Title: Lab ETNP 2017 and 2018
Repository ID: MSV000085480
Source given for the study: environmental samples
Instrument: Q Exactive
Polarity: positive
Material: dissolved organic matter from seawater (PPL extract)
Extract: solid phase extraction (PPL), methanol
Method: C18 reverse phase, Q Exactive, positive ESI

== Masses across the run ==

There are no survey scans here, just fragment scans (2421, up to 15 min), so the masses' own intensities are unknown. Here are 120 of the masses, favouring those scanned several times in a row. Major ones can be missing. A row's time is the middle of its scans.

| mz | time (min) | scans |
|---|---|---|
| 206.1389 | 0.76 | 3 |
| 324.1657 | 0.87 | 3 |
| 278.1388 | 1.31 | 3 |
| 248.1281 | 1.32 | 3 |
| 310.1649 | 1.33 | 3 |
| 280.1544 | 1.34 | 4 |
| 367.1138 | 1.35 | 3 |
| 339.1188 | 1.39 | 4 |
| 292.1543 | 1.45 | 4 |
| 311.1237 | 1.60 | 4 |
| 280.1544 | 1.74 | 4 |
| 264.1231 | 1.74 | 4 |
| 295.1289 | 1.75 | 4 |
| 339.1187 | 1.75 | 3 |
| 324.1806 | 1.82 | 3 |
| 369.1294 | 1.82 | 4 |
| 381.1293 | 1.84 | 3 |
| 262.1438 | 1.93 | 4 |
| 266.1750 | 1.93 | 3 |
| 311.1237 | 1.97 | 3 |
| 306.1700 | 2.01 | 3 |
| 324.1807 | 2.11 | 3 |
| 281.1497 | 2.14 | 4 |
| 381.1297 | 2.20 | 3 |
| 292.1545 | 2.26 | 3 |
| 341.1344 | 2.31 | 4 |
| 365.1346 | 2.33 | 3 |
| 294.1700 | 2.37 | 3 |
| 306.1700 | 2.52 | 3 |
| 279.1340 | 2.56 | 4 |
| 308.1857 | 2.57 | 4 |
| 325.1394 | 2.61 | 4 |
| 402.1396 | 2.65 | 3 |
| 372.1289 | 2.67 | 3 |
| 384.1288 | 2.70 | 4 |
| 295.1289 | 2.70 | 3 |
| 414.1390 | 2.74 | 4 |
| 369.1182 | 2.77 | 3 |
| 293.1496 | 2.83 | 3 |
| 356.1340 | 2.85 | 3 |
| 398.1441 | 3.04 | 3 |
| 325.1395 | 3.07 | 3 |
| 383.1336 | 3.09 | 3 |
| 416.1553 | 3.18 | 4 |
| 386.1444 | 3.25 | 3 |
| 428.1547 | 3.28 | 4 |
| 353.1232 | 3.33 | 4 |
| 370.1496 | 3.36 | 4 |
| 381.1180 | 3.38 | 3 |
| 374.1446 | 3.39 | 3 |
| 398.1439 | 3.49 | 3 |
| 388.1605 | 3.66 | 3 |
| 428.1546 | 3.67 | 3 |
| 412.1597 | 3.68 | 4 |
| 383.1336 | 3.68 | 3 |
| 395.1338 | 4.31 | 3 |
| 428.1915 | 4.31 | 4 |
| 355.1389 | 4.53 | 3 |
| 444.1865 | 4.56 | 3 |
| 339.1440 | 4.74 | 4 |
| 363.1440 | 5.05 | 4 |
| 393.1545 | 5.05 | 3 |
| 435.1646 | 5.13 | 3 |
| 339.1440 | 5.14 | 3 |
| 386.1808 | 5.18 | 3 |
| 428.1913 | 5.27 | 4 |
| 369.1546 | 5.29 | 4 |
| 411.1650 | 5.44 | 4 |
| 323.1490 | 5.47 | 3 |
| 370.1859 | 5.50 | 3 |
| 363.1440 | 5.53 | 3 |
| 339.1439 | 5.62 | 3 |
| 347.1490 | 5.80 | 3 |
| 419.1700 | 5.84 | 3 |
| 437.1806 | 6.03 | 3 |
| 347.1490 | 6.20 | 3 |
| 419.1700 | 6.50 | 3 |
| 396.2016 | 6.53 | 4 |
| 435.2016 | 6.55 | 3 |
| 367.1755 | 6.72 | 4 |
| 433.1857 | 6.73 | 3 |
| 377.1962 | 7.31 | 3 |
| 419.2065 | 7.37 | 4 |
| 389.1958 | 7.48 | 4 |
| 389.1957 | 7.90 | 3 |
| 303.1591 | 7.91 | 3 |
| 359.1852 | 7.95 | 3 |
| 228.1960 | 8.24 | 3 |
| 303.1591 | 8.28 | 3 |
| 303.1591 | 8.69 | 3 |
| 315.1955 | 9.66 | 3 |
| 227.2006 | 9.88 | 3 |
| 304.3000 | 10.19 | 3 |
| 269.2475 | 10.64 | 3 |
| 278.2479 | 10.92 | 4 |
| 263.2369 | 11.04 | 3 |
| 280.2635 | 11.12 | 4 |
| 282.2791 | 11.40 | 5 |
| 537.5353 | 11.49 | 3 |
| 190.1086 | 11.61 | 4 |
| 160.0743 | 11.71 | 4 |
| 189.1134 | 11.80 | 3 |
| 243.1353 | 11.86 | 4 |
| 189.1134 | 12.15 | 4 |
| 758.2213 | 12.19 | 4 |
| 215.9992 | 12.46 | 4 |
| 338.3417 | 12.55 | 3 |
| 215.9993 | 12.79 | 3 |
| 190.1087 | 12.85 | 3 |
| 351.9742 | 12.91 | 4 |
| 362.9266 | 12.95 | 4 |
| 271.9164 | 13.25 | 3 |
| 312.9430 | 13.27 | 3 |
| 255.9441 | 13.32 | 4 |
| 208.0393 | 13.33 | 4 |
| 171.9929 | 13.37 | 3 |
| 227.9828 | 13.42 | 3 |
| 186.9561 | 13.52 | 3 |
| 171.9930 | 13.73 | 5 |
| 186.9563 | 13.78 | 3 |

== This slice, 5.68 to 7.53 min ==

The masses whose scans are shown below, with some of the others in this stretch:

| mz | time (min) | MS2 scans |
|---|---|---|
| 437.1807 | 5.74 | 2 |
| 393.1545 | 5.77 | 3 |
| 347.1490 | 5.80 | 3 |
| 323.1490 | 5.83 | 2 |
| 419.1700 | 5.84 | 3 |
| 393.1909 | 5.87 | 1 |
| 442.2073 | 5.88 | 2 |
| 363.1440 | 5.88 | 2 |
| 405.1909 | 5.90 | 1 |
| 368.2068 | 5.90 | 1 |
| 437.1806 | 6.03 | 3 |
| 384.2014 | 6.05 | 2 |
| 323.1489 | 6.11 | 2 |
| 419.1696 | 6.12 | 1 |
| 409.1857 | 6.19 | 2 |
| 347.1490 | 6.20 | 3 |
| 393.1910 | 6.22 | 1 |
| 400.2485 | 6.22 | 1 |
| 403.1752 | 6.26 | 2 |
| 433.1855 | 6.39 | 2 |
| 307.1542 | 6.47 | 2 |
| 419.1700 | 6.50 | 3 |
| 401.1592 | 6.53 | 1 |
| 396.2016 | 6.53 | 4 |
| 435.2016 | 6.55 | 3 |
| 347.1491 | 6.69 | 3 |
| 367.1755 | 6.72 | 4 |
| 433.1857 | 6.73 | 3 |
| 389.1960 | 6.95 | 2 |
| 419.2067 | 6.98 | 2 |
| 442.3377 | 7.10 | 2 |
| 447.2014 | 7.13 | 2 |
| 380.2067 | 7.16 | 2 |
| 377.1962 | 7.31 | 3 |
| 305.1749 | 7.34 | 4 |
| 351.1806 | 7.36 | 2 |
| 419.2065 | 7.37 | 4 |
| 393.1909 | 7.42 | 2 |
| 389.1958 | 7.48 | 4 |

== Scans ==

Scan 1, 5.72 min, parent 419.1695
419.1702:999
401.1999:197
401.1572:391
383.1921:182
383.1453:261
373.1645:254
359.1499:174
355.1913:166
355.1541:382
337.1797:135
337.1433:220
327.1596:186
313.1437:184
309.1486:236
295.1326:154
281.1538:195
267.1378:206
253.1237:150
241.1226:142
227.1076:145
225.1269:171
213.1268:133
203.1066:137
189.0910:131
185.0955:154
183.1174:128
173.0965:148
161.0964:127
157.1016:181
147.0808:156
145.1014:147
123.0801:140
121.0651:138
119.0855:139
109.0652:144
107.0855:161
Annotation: Composition C22H27O8+; not identified further. (p = 0.93).
Annotated peaks: 107.0855 = C8H11+; 109.0652 = C7H9O+; 119.0855 = C9H11+; 121.0651 = C8H9O+; 123.0801 = C8H11O+; 145.1014 = C11H13+; 147.0808 = C10H11O+; 157.1016 = C12H13+; 161.0964 = C11H13O+; 173.0965 = C12H13O+; 183.1174 = C14H15+; 185.0955 = C13H13O+; 189.0910 = C12H13O2+; 203.1066 = C13H15O2+; 213.1268 = C15H17O+; 225.1269 = C16H17O+; 227.1076 = C15H15O2+; 241.1226 = C16H17O2+; 267.1378 = C18H19O2+; 281.1538 = C19H21O2+; 295.1326 = C19H19O3+; 309.1486 = C20H21O3+; 313.1437 = C19H21O4+; 327.1596 = C20H23O4+; 337.1433 = C21H21O4+; 355.1541 = C21H23O5+; 359.1499 = C20H23O6+; 373.1645 = C21H25O6+; 419.1702 = C22H27O8+ (precursor)

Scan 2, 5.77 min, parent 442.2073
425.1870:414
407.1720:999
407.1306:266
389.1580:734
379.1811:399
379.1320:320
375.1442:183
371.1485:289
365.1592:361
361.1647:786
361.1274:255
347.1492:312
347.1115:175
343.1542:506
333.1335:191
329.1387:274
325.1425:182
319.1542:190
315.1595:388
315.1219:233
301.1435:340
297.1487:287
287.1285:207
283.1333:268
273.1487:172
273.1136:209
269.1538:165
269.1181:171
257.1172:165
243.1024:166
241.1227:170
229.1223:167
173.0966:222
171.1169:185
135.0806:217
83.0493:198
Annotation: Likely formula C21H28O9 ([M+NH4]+, ion C21H32NO9+). (p = 0.96).
Annotated peaks: 83.0493 = C5H7O+; 135.0806 = C9H11O+; 171.1169 = C13H15+; 173.0966 = C12H13O+; 229.1223 = C15H17O2+; 241.1227 = C16H17O2+; 243.1024 = C15H15O3+; 269.1538 = C18H21O2+; 273.1487 = C17H21O3+; 283.1333 = C18H19O3+; 297.1487 = C19H21O3+; 301.1435 = C18H21O4+; 315.1219 = C18H19O5+; 315.1595 = C19H23O4+; 319.1542 = C18H23O5+; 329.1387 = C19H21O5+; 333.1335 = C18H21O6+; 343.1542 = C20H23O5+; 347.1492 = C19H23O6+; 361.1274 = C19H21O7+; 361.1647 = C20H25O6+; 365.1592 = C19H25O7+; 371.1485 = C21H23O6+; 375.1442 = C20H23O7+

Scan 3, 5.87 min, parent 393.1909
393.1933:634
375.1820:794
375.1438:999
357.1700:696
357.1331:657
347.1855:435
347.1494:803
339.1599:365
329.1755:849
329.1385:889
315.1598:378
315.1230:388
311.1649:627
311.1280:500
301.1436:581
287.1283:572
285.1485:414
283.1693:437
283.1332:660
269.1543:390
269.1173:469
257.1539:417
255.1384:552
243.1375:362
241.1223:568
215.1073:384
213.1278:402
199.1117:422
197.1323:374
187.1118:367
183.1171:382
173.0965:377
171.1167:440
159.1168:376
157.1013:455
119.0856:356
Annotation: Likely formula C21H28O7 ([M+H]+, ion C21H29O7+). (p = 0.91).
Annotated peaks: 119.0856 = C9H11+; 157.1013 = C12H13+; 159.1168 = C12H15+; 171.1167 = C13H15+; 173.0965 = C12H13O+; 183.1171 = C14H15+; 187.1118 = C13H15O+; 197.1323 = C15H17+; 199.1117 = C14H15O+; 213.1278 = C15H17O+; 215.1073 = C14H15O2+; 241.1223 = C16H17O2+; 243.1375 = C16H19O2+; 255.1384 = C17H19O2+; 257.1539 = C17H21O2+; 269.1543 = C18H21O2+; 283.1332 = C18H19O3+; 283.1693 = C19H23O2+; 285.1485 = C18H21O3+; 287.1283 = C17H19O4+; 301.1436 = C18H21O4+; 311.1280 = C19H19O4+; 311.1649 = C20H23O3+; 315.1230 = C18H19O5+; 315.1598 = C19H23O4+; 329.1385 = C19H21O5+; 329.1755 = C20H25O4+; 339.1599 = C21H23O4+; 347.1494 = C19H23O6+; 347.1855 = C20H27O5+; 357.1700 = C21H25O5+; 393.1933 = C21H29O7+ (precursor)

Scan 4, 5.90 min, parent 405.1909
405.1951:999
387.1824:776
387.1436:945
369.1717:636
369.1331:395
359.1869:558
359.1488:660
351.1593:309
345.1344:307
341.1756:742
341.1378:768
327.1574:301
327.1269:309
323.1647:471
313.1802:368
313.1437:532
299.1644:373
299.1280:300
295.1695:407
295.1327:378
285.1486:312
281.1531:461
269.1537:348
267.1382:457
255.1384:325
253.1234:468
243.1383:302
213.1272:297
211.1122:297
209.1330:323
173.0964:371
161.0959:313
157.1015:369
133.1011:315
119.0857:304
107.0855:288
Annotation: Likely formula C22H28O7 ([M+H]+, ion C22H29O7+). (p = 0.82).
Annotated peaks: 107.0855 = C8H11+; 119.0857 = C9H11+; 133.1011 = C10H13+; 157.1015 = C12H13+; 161.0959 = C11H13O+; 173.0964 = C12H13O+; 209.1330 = C16H17+; 211.1122 = C15H15O+; 213.1272 = C15H17O+; 243.1383 = C16H19O2+; 253.1234 = C17H17O2+; 255.1384 = C17H19O2+; 267.1382 = C18H19O2+; 269.1537 = C18H21O2+; 281.1531 = C19H21O2+; 285.1486 = C18H21O3+; 295.1327 = C19H19O3+; 295.1695 = C20H23O2+; 299.1280 = C18H19O4+; 299.1644 = C19H23O3+; 313.1437 = C19H21O4+; 313.1802 = C20H25O3+; 323.1647 = C21H23O3+; 341.1378 = C20H21O5+; 341.1756 = C21H25O4+; 345.1344 = C19H21O6+; 351.1593 = C22H23O4+; 359.1488 = C20H23O6+; 405.1951 = C22H29O7+ (precursor)

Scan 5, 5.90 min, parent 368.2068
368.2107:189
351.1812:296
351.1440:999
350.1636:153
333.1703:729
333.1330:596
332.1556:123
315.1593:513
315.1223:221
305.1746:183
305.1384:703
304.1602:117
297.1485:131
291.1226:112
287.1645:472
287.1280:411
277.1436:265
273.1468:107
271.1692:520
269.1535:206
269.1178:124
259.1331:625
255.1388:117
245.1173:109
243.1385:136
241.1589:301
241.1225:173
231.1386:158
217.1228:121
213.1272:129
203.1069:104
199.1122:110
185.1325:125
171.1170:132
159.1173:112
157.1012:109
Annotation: Likely formula C19H26O6 ([M+NH4]+, ion C19H30NO6+). (p = 1.00).
Annotated peaks: 157.1012 = C12H13+; 159.1173 = C12H15+; 171.1170 = C13H15+; 185.1325 = C14H17+; 199.1122 = C14H15O+; 203.1069 = C13H15O2+; 217.1228 = C14H17O2+; 231.1386 = C15H19O2+; 241.1225 = C16H17O2+; 241.1589 = C17H21O+; 243.1385 = C16H19O2+; 255.1388 = C17H19O2+; 259.1331 = C16H19O3+; 269.1178 = C17H17O3+; 269.1535 = C18H21O2+; 271.1692 = C18H23O2+; 277.1436 = C16H21O4+; 287.1280 = C17H19O4+; 287.1645 = C18H23O3+; 291.1226 = C16H19O5+; 297.1485 = C19H21O3+; 305.1384 = C17H21O5+; 305.1746 = C18H25O4+; 315.1593 = C19H23O4+; 333.1703 = C19H25O5+; 351.1812 = C19H27O6+; 368.2107 = C19H30NO6+ (precursor)

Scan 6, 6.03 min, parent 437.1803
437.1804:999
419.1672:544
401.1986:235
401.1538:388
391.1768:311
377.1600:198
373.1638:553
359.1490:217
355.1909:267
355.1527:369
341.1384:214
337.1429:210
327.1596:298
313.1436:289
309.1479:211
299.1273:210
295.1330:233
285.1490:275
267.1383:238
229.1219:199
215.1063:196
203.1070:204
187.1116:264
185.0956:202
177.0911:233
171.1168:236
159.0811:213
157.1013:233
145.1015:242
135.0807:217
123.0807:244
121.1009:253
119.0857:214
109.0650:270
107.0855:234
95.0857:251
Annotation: Likely formula C22H28O9 ([M+H]+, ion C22H29O9+). (p = 0.87). Class: Prenol lipids.
Annotated peaks: 95.0857 = C7H11+; 107.0855 = C8H11+; 109.0650 = C7H9O+; 119.0857 = C9H11+; 121.1009 = C9H13+; 123.0807 = C8H11O+; 135.0807 = C9H11O+; 145.1015 = C11H13+; 157.1013 = C12H13+; 159.0811 = C11H11O+; 171.1168 = C13H15+; 177.0911 = C11H13O2+; 185.0956 = C13H13O+; 187.1116 = C13H15O+; 203.1070 = C13H15O2+; 215.1063 = C14H15O2+; 229.1219 = C15H17O2+; 267.1383 = C18H19O2+; 285.1490 = C18H21O3+; 295.1330 = C19H19O3+; 299.1273 = C18H19O4+; 309.1479 = C20H21O3+; 313.1436 = C19H21O4+; 327.1596 = C20H23O4+; 337.1429 = C21H21O4+; 341.1384 = C20H21O5+; 359.1490 = C20H23O6+; 373.1638 = C21H25O6+; 377.1600 = C20H25O7+; 437.1804 = C22H29O9+ (precursor)

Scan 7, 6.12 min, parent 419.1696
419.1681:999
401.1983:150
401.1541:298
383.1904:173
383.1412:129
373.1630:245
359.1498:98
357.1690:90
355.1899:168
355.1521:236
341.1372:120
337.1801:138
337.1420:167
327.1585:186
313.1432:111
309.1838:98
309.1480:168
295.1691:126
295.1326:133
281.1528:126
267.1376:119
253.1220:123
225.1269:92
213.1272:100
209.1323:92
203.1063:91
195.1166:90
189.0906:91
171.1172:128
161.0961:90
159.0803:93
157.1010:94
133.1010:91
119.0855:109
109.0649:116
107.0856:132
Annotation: Ion formula probably C22H27O8+. (p = 0.73).
Annotated peaks: 107.0856 = C8H11+; 109.0649 = C7H9O+; 119.0855 = C9H11+; 133.1010 = C10H13+; 157.1010 = C12H13+; 159.0803 = C11H11O+; 161.0961 = C11H13O+; 171.1172 = C13H15+; 189.0906 = C12H13O2+; 195.1166 = C15H15+; 203.1063 = C13H15O2+; 209.1323 = C16H17+; 213.1272 = C15H17O+; 225.1269 = C16H17O+; 253.1220 = C17H17O2+; 267.1376 = C18H19O2+; 281.1528 = C19H21O2+; 295.1326 = C19H19O3+; 295.1691 = C20H23O2+; 309.1480 = C20H21O3+; 313.1432 = C19H21O4+; 327.1585 = C20H23O4+; 357.1690 = C21H25O5+; 359.1498 = C20H23O6+; 419.1681 = C22H27O8+ (precursor)

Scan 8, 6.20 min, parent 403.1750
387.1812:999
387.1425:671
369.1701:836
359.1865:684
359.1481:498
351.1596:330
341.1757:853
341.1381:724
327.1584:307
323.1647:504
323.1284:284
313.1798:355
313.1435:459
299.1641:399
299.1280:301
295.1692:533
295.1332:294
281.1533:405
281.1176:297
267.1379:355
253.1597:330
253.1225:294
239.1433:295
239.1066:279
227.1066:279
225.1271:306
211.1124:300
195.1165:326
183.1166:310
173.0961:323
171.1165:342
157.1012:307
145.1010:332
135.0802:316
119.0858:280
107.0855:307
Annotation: Likely metal adduct ion. (p = 0.76)

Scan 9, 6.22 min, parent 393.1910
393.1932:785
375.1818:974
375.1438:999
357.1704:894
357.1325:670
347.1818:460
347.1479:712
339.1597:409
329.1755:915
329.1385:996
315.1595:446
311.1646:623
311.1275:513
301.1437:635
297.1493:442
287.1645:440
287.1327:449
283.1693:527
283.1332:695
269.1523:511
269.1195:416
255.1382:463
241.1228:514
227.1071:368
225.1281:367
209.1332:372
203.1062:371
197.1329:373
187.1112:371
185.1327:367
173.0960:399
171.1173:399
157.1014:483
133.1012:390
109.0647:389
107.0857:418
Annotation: Likely formula C21H28O7 ([M+H]+, ion C21H29O7+). (p = 0.89).
Annotated peaks: 107.0857 = C8H11+; 109.0647 = C7H9O+; 133.1012 = C10H13+; 157.1014 = C12H13+; 171.1173 = C13H15+; 173.0960 = C12H13O+; 185.1327 = C14H17+; 187.1112 = C13H15O+; 197.1329 = C15H17+; 203.1062 = C13H15O2+; 209.1332 = C16H17+; 225.1281 = C16H17O+; 227.1071 = C15H15O2+; 241.1228 = C16H17O2+; 255.1382 = C17H19O2+; 283.1332 = C18H19O3+; 283.1693 = C19H23O2+; 287.1645 = C18H23O3+; 297.1493 = C19H21O3+; 301.1437 = C18H21O4+; 311.1275 = C19H19O4+; 311.1646 = C20H23O3+; 315.1595 = C19H23O4+; 329.1385 = C19H21O5+; 329.1755 = C20H25O4+; 339.1597 = C21H23O4+; 357.1704 = C21H25O5+; 393.1932 = C21H29O7+ (precursor)

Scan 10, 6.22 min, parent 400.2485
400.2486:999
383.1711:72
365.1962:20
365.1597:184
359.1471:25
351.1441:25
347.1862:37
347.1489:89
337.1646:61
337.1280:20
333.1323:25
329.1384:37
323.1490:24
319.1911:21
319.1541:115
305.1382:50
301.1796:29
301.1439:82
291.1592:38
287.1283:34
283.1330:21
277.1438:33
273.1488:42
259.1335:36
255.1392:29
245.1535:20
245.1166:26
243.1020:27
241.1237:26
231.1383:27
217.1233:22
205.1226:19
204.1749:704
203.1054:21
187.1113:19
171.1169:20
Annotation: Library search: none. Tentative formulas, best first: C24H34NO4+, score 0.37.

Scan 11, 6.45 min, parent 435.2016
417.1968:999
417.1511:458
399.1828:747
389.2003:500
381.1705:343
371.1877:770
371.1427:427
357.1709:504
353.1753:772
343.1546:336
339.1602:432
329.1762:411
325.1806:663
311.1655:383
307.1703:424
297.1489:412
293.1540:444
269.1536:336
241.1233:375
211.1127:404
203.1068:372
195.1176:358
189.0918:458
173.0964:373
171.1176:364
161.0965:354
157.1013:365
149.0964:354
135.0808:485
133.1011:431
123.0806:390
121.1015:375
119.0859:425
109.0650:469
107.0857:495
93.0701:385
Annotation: Composition C23H31O8+; not identified further. (p = 0.95).
Annotated peaks: 93.0701 = C7H9+; 107.0857 = C8H11+; 109.0650 = C7H9O+; 119.0859 = C9H11+; 121.1015 = C9H13+; 123.0806 = C8H11O+; 133.1011 = C10H13+; 135.0808 = C9H11O+; 149.0964 = C10H13O+; 157.1013 = C12H13+; 161.0965 = C11H13O+; 171.1176 = C13H15+; 173.0964 = C12H13O+; 189.0918 = C12H13O2+; 195.1176 = C15H15+; 203.1068 = C13H15O2+; 211.1127 = C15H15O+; 241.1233 = C16H17O2+; 269.1536 = C18H21O2+; 293.1540 = C20H21O2+; 297.1489 = C19H21O3+; 307.1703 = C21H23O2+; 325.1806 = C21H25O3+; 339.1602 = C21H23O4+; 343.1546 = C20H23O5+; 353.1753 = C22H25O4+; 381.1705 = C23H25O5+

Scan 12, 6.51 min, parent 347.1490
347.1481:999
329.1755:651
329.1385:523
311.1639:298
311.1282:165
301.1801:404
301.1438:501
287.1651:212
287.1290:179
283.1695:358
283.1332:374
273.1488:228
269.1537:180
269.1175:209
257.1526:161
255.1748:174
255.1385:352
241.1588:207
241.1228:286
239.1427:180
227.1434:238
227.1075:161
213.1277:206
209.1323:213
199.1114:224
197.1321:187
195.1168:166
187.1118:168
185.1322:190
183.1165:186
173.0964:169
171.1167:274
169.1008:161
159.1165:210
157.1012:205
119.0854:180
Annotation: Likely formula C19H22O6 ([M+H]+, ion C19H23O6+). (p = 0.78).
Annotated peaks: 119.0854 = C9H11+; 157.1012 = C12H13+; 159.1165 = C12H15+; 169.1008 = C13H13+; 171.1167 = C13H15+; 173.0964 = C12H13O+; 183.1165 = C14H15+; 185.1322 = C14H17+; 187.1118 = C13H15O+; 195.1168 = C15H15+; 197.1321 = C15H17+; 199.1114 = C14H15O+; 209.1323 = C16H17+; 213.1277 = C15H17O+; 227.1075 = C15H15O2+; 227.1434 = C16H19O+; 239.1427 = C17H19O+; 241.1228 = C16H17O2+; 241.1588 = C17H21O+; 255.1385 = C17H19O2+; 269.1175 = C17H17O3+; 269.1537 = C18H21O2+; 273.1488 = C17H21O3+; 283.1332 = C18H19O3+; 301.1438 = C18H21O4+; 311.1282 = C19H19O4+; 329.1385 = C19H21O5+; 347.1481 = C19H23O6+ (precursor)
Ranked candidates for C19H22O6 [M+H]+: Gibberellic acid, C=C1CC23CC1(O)CCC2C12C=CC(O)C(C)(C(=O)O1)C2C3C(=O)O: 0.17; Ponalactone A, CC(C)C1OC(=O)C=C2C1=CC1OC(=O)C3(C)C(O)C4OC4C2(C)C13: 0.06; none of these: 0.77

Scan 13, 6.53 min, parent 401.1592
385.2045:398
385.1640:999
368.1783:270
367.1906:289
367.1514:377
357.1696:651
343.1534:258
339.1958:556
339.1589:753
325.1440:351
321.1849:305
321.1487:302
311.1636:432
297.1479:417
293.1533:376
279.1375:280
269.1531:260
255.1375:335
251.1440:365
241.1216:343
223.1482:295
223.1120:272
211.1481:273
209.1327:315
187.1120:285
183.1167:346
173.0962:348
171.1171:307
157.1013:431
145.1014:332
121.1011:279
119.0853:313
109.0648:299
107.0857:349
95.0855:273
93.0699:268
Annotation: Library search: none. Tentative formulas, best first: C22H25O7+, score 0.77. The first would be C22H24O7 as [M+H]+. If C22H25O7+: assigned product ions: 357.1696 C21H25O5+, 343.1534 C20H23O5+, 339.1589 C21H23O4+, 325.1440 C20H21O4+, 321.1487 C21H21O3+, 311.1636 C20H23O3+, 297.1479 C19H21O3+, 293.1533 C20H21O2+, 279.1375 C19H19O2+, 269.1531 C18H21O2+, 255.1375 C17H19O2+, 251.1440 C18H19O+, 241.1216 C16H17O2+, 223.1482 C17H19+, 223.1120 C16H15O+, 211.1481 C16H19+, 209.1327 C16H17+, 187.1120 C13H15O+, 183.1167 C14H15+, 173.0962 C12H13O+, 171.1171 C13H15+, 157.1013 C12H13+, 145.1014 C11H13+, 121.1011 C9H13+, 119.0853 C9H11+, 109.0648 C7H9O+, 107.0857 C8H11+, 95.0855 C7H11+, 93.0699 C7H9+. Precursor loses CO2 to 357.1696.

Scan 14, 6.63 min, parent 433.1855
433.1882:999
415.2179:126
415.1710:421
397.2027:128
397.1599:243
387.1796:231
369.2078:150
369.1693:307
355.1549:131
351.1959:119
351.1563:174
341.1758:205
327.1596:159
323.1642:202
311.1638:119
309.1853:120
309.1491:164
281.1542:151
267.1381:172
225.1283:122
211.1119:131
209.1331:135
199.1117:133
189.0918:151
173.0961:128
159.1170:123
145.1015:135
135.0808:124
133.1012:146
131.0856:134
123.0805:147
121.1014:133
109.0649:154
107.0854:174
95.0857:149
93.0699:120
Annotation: Likely formula C23H28O8 ([M+H]+, ion C23H29O8+). (p = 0.74).
Annotated peaks: 93.0699 = C7H9+; 95.0857 = C7H11+; 107.0854 = C8H11+; 109.0649 = C7H9O+; 121.1014 = C9H13+; 123.0805 = C8H11O+; 131.0856 = C10H11+; 133.1012 = C10H13+; 135.0808 = C9H11O+; 145.1015 = C11H13+; 159.1170 = C12H15+; 173.0961 = C12H13O+; 189.0918 = C12H13O2+; 199.1117 = C14H15O+; 209.1331 = C16H17+; 211.1119 = C15H15O+; 225.1283 = C16H17O+; 267.1381 = C18H19O2+; 281.1542 = C19H21O2+; 309.1491 = C20H21O3+; 309.1853 = C21H25O2+; 311.1638 = C20H23O3+; 323.1642 = C21H23O3+; 327.1596 = C20H23O4+; 341.1758 = C21H25O4+; 355.1549 = C21H23O5+; 369.1693 = C22H25O5+; 387.1796 = C22H27O6+; 433.1882 = C23H29O8+ (precursor)

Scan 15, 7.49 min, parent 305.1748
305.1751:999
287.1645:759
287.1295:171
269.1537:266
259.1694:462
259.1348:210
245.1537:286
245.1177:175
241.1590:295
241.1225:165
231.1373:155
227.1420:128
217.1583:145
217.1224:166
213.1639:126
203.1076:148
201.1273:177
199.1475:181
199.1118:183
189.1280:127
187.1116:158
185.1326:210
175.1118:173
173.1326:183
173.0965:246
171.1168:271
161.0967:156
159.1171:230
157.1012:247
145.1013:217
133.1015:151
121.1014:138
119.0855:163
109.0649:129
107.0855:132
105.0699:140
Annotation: Composition C18H25O4+; not identified further. (p = 1.00).
Annotated peaks: 105.0699 = C8H9+; 107.0855 = C8H11+; 109.0649 = C7H9O+; 119.0855 = C9H11+; 121.1014 = C9H13+; 133.1015 = C10H13+; 145.1013 = C11H13+; 157.1012 = C12H13+; 159.1171 = C12H15+; 161.0967 = C11H13O+; 171.1168 = C13H15+; 173.0965 = C12H13O+; 173.1326 = C13H17+; 175.1118 = C12H15O+; 185.1326 = C14H17+; 187.1116 = C13H15O+; 189.1280 = C13H17O+; 199.1118 = C14H15O+; 199.1475 = C15H19+; 201.1273 = C14H17O+; 203.1076 = C13H15O2+; 213.1639 = C16H21+; 217.1224 = C14H17O2+; 217.1583 = C15H21O+; 231.1373 = C15H19O2+; 241.1225 = C16H17O2+; 241.1590 = C17H21O+; 245.1177 = C15H17O3+; 245.1537 = C16H21O2+; 259.1694 = C17H23O2+; 269.1537 = C18H21O2+; 287.1645 = C18H23O3+; 305.1751 = C18H25O4+ (precursor)

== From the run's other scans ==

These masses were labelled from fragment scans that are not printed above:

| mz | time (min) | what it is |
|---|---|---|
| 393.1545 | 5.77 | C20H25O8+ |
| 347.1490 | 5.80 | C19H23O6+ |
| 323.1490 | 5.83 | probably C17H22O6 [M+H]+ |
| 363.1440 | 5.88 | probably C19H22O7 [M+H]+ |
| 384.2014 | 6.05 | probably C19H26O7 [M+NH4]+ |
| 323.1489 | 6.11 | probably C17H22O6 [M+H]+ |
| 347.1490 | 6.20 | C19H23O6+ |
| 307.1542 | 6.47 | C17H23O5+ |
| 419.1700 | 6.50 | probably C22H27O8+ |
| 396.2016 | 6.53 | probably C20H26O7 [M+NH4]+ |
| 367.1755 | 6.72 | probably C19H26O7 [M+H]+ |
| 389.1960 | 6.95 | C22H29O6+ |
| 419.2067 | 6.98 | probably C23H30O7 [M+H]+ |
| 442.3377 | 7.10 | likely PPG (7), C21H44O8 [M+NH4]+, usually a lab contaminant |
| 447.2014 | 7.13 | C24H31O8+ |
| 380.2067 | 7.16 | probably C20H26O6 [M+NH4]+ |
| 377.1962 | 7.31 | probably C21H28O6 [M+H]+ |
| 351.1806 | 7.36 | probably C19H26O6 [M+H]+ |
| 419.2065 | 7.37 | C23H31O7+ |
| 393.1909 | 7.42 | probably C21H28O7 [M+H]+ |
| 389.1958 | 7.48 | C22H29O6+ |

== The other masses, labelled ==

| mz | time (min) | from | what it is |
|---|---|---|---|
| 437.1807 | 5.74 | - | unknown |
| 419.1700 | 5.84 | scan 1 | C22H27O8+ |
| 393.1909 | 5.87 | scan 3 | probably C21H28O7 [M+H]+ |
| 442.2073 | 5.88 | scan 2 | probably C21H28O9 [M+NH4]+ |
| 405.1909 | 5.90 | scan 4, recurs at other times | probably C22H28O7 [M+H]+ (perhaps background, or a peak's tail) |
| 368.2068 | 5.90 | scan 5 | probably C19H26O6 [M+NH4]+ |
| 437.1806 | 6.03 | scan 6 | probably C22H28O9 [M+H]+ |
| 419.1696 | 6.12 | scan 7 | tentatively C22H27O8+ |
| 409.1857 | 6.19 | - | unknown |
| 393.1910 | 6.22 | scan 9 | probably C21H28O7 [M+H]+ |
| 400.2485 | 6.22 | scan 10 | unknown |
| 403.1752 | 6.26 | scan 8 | probably a metal adduct ion |
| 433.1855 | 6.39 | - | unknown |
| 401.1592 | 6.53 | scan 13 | unknown |
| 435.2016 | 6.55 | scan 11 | C23H31O8+ |
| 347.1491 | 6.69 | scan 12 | probably C19H22O6 [M+H]+ |
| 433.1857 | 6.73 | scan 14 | probably C23H28O8 [M+H]+ |
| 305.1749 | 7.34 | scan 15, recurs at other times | C18H25O4+ (perhaps background, or a peak's tail) |